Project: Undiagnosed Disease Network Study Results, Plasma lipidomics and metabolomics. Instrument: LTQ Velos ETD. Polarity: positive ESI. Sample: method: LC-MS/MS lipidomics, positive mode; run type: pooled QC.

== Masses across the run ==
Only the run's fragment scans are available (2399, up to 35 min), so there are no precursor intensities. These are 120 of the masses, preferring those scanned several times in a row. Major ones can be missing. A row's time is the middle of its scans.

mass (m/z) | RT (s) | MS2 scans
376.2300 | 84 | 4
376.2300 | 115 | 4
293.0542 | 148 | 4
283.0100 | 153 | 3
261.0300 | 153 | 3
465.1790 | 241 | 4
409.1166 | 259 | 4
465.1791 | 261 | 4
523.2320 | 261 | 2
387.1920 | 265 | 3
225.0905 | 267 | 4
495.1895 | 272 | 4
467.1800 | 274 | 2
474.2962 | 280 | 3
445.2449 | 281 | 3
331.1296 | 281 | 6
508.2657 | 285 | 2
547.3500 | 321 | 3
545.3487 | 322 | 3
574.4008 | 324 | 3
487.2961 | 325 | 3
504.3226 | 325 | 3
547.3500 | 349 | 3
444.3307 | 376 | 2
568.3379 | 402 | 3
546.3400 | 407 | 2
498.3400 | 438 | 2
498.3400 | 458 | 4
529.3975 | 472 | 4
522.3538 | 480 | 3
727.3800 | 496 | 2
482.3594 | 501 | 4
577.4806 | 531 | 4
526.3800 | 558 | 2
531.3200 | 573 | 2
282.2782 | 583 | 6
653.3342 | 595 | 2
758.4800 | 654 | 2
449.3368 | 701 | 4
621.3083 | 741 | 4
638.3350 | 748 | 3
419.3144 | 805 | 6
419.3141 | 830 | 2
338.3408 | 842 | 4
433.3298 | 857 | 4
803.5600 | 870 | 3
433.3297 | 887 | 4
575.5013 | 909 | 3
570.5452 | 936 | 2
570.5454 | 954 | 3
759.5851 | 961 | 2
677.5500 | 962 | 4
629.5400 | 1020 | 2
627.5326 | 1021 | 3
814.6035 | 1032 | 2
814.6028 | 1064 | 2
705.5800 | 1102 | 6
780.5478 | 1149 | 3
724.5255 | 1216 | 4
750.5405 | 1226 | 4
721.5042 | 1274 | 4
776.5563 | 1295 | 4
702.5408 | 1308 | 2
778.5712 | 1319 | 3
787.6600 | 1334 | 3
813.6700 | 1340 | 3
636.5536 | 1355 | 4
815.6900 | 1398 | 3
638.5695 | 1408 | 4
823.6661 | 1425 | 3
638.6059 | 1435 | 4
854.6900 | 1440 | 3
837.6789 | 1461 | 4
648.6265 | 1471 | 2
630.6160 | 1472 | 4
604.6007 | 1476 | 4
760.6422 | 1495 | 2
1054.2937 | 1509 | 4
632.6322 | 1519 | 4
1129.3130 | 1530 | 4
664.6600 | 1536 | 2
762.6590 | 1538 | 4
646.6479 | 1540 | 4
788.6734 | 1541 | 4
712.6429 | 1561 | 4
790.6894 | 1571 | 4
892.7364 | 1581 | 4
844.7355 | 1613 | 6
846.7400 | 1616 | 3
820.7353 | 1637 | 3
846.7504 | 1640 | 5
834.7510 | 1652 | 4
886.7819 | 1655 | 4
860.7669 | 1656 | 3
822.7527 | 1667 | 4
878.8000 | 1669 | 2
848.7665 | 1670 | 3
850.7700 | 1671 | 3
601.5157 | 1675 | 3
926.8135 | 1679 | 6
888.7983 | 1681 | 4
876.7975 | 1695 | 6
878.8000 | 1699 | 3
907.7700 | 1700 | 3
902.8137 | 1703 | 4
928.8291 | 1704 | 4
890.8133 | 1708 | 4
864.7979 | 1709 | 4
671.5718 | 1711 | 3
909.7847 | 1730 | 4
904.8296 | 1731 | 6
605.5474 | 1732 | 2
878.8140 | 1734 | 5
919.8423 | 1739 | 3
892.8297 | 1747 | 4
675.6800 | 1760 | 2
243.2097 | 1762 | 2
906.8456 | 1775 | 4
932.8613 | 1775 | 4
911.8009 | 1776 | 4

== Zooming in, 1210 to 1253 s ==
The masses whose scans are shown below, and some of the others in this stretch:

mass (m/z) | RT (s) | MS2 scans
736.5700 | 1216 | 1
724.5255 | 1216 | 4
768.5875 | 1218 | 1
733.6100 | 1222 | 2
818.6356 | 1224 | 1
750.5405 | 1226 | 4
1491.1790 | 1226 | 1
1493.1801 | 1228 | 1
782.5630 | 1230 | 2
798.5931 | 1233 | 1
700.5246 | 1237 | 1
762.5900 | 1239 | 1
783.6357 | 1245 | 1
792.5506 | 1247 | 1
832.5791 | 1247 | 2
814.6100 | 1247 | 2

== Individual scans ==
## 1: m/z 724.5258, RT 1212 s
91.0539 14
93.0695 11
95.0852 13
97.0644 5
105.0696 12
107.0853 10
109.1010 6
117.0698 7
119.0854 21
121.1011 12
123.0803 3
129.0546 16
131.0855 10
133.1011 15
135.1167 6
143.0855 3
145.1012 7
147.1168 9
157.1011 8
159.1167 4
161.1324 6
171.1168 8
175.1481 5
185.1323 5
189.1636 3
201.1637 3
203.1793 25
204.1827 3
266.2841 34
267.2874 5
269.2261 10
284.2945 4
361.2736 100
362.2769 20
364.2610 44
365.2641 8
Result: Composition C41H75NO7P+; not identified further. (p = 1.00). Class: Glycerophospholipids.
Fragment ions: 91.0539 C7H7+; 93.0695 C7H9+; 95.0852 C7H11+; 97.0644 C6H9O+; 105.0696 C8H9+; 107.0853 C8H11+; 109.1010 C8H13+; 117.0698 C9H9+; 119.0854 C9H11+; 121.1011 C9H13+; 129.0546 C6H9O3+; 131.0855 C10H11+; 133.1011 C10H13+; 135.1167 C10H15+; 145.1012 C11H13+; 147.1168 C11H15+; 157.1011 C12H13+; 161.1324 C12H17+; 171.1168 C13H15+; 175.1481 C13H19+; 185.1323 C14H17+; 203.1793 C15H23+; 266.2841 C18H36N+; 269.2261 C20H29+; 361.2736 C23H37O3+

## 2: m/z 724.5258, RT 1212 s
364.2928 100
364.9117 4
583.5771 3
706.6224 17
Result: Tentative composition C41H75NO7P+. A better scan would help confirm this. Some main peaks are unassigned, so the spectrum may be mixed.

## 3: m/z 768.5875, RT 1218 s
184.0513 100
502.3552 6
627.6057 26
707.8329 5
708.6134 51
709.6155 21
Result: Tentative composition C44H83NO7P+. (p = 0.79). Class: Glycerophospholipids. A better scan would help confirm this.
Fragment ions: 627.6057 C43H79O2+

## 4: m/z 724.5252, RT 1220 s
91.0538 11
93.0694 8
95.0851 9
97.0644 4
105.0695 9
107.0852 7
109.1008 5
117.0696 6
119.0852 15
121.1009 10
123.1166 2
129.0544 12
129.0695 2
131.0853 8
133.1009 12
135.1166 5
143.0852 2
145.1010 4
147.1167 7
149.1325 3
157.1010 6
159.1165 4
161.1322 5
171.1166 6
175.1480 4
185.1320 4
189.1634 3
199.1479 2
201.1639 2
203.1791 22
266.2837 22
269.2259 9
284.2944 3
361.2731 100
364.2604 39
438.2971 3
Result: Composition C41H75NO7P+; not identified further. (p = 1.00). Class: Glycerophospholipids.
Fragment ions: 91.0538 C7H7+; 93.0694 C7H9+; 95.0851 C7H11+; 105.0695 C8H9+; 107.0852 C8H11+; 109.1008 C8H13+; 117.0696 C9H9+; 119.0852 C9H11+; 121.1009 C9H13+; 129.0544 C6H9O3+; 131.0853 C10H11+; 133.1009 C10H13+; 135.1166 C10H15+; 145.1010 C11H13+; 147.1167 C11H15+; 157.1010 C12H13+; 161.1322 C12H17+; 171.1166 C13H15+; 185.1320 C14H17+; 203.1791 C15H23+; 266.2837 C18H36N+; 269.2259 C20H29+; 361.2731 C23H37O3+; 364.2604 C18H39NO4P+

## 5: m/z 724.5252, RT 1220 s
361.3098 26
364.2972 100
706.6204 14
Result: Tentative composition C41H75NO7P+. (p = 0.72).
Fragment ions: 361.3098 C24H41O2+; 364.2972 C19H43NO3P+

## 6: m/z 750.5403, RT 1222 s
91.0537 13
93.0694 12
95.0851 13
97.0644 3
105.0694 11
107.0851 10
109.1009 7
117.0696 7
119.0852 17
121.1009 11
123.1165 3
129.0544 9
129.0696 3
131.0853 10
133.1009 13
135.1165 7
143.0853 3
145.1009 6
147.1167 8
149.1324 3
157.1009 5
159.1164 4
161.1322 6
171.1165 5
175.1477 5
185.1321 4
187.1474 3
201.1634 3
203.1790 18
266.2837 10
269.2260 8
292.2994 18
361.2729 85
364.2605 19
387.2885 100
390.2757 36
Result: Composition C43H77NO7P+; not identified further. (p = 1.00). Class: Glycerophospholipids.
Fragment ions: 91.0537 C7H7+; 93.0694 C7H9+; 95.0851 C7H11+; 105.0694 C8H9+; 107.0851 C8H11+; 109.1009 C8H13+; 117.0696 C9H9+; 119.0852 C9H11+; 121.1009 C9H13+; 129.0544 C6H9O3+; 131.0853 C10H11+; 133.1009 C10H13+; 135.1165 C10H15+; 145.1009 C11H13+; 147.1167 C11H15+; 157.1009 C12H13+; 159.1164 C12H15+; 161.1322 C12H17+; 171.1165 C13H15+; 175.1477 C13H19+; 203.1790 C15H23+; 266.2837 C18H36N+; 269.2260 C20H29+; 292.2994 C20H38N+; 361.2729 C23H37O3+; 364.2605 C18H39NO4P+; 387.2885 C25H39O3+; 390.2757 C20H41NO4P+

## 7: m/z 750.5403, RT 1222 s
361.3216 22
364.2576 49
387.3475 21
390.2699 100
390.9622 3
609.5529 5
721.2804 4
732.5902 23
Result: Composition C43H77NO7P+; not identified further. A better scan would help confirm this.

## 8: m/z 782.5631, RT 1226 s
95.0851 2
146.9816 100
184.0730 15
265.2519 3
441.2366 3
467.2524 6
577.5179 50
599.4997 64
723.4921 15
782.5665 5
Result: [M+Na]+ of PC 34:1, C42H82NO8P. (p = 0.97).
Fragment ions: 146.9816 C2H5NaO4P+; 467.2524 C23H41NaO6P+; 723.4921 C39H73NaO8P+ (loss of C3H9N); 782.5665 C42H82NNaO8P+ precursor

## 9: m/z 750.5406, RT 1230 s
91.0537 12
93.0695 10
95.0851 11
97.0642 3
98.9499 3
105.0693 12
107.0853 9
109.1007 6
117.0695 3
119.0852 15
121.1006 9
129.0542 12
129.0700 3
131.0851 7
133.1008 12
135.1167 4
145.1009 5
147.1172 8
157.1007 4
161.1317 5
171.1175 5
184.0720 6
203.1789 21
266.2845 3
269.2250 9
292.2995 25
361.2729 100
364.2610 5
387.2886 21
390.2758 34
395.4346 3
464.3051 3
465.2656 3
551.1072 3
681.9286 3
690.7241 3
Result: Composition C43H77NO7P+; not identified further. (p = 1.00). Class: Glycerophospholipids.
Fragment ions: 91.0537 C7H7+; 93.0695 C7H9+; 95.0851 C7H11+; 105.0693 C8H9+; 107.0853 C8H11+; 109.1007 C8H13+; 119.0852 C9H11+; 121.1006 C9H13+; 129.0542 C6H9O3+; 131.0851 C10H11+; 133.1008 C10H13+; 135.1167 C10H15+; 145.1009 C11H13+; 147.1172 C11H15+; 161.1317 C12H17+; 184.0720 C5H15NO4P+; 203.1789 C15H23+; 269.2250 C20H29+; 292.2995 C20H38N+; 361.2729 C23H37O3+; 387.2886 C25H39O3+; 390.2758 C20H41NO4P+

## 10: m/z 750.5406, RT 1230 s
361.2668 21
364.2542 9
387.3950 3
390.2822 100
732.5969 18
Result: Composition C43H77NO7P+; not identified further.

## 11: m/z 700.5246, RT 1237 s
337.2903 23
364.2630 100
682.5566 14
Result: A weak lead: PE 34:1, C39H76NO8P, [M+H-H2O]+. (p = 0.60).
Fragment ions: 364.2630 C25H34NO+

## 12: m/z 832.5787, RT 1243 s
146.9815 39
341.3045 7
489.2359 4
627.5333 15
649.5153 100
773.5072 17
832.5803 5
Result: A weak lead: PC 38:4, C46H84NO8P, [M+Na]+. (p = 0.50).
Fragment ions: 146.9815 C2H5NaO4P+; 341.3045 C21H41O3+; 489.2359 C25H39NaO6P+; 773.5072 C43H75NaO8P+ (loss of C3H9N); 832.5803 C46H84NNaO8P+ precursor

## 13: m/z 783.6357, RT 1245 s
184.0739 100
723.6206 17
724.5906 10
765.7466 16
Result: sphingomyelin; SM 40:3;O2; C45H87N2O6P; [M+H]+. Sum composition; the individual chains are not resolved.

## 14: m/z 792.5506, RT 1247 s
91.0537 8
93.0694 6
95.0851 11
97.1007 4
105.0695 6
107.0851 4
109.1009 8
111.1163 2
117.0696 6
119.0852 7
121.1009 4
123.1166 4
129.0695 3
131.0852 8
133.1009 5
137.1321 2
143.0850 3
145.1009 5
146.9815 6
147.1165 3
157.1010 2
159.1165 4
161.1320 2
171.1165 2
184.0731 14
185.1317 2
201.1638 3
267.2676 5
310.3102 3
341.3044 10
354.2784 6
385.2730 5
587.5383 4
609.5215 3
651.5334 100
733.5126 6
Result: Composition C45H79NO8P+; not identified further. (p = 1.00). Class: Glycerophospholipids.
Fragment ions: 91.0537 C7H7+; 93.0694 C7H9+; 95.0851 C7H11+; 105.0695 C8H9+; 109.1009 C8H13+; 117.0696 C9H9+; 119.0852 C9H11+; 123.1166 C9H15+; 131.0852 C10H11+; 133.1009 C10H13+; 145.1009 C11H13+; 184.0731 C5H15NO4P+; 267.2676 C18H35O+; 341.3044 C21H41O3+; 354.2784 C24H36NO+; 385.2730 C25H37O3+; 651.5334 C43H71O4+; 733.5126 C43H74O7P+ (loss of C2H5NO)

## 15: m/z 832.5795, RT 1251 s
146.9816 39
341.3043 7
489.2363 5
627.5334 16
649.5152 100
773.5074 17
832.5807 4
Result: A weak lead: PC 38:4, C46H84NO8P, [M+Na]+. (p = 0.50).
Fragment ions: 146.9816 C2H5NaO4P+; 341.3043 C21H41O3+; 489.2363 C25H39NaO6P+; 773.5074 C43H75NaO8P+ (loss of C3H9N); 832.5807 C46H84NNaO8P+ precursor

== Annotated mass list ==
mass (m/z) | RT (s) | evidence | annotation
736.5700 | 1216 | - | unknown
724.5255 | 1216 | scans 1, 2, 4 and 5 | C41H75NO7P+
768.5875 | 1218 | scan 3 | tentatively C44H83NO7P+
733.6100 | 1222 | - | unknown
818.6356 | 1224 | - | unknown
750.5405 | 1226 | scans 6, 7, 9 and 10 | C43H77NO7P+
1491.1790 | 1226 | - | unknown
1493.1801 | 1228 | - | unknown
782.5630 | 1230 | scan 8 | PC 34:1, C42H82NO8P [M+Na]+
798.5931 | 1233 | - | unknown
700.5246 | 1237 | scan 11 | tentatively PE 34:1, C39H76NO8P [M+H-H2O]+
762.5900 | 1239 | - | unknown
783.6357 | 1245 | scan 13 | SM 40:3;O2, C45H87N2O6P [M+H]+
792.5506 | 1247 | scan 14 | C45H79NO8P+
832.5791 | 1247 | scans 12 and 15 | tentatively PC 38:4, C46H84NO8P [M+Na]+
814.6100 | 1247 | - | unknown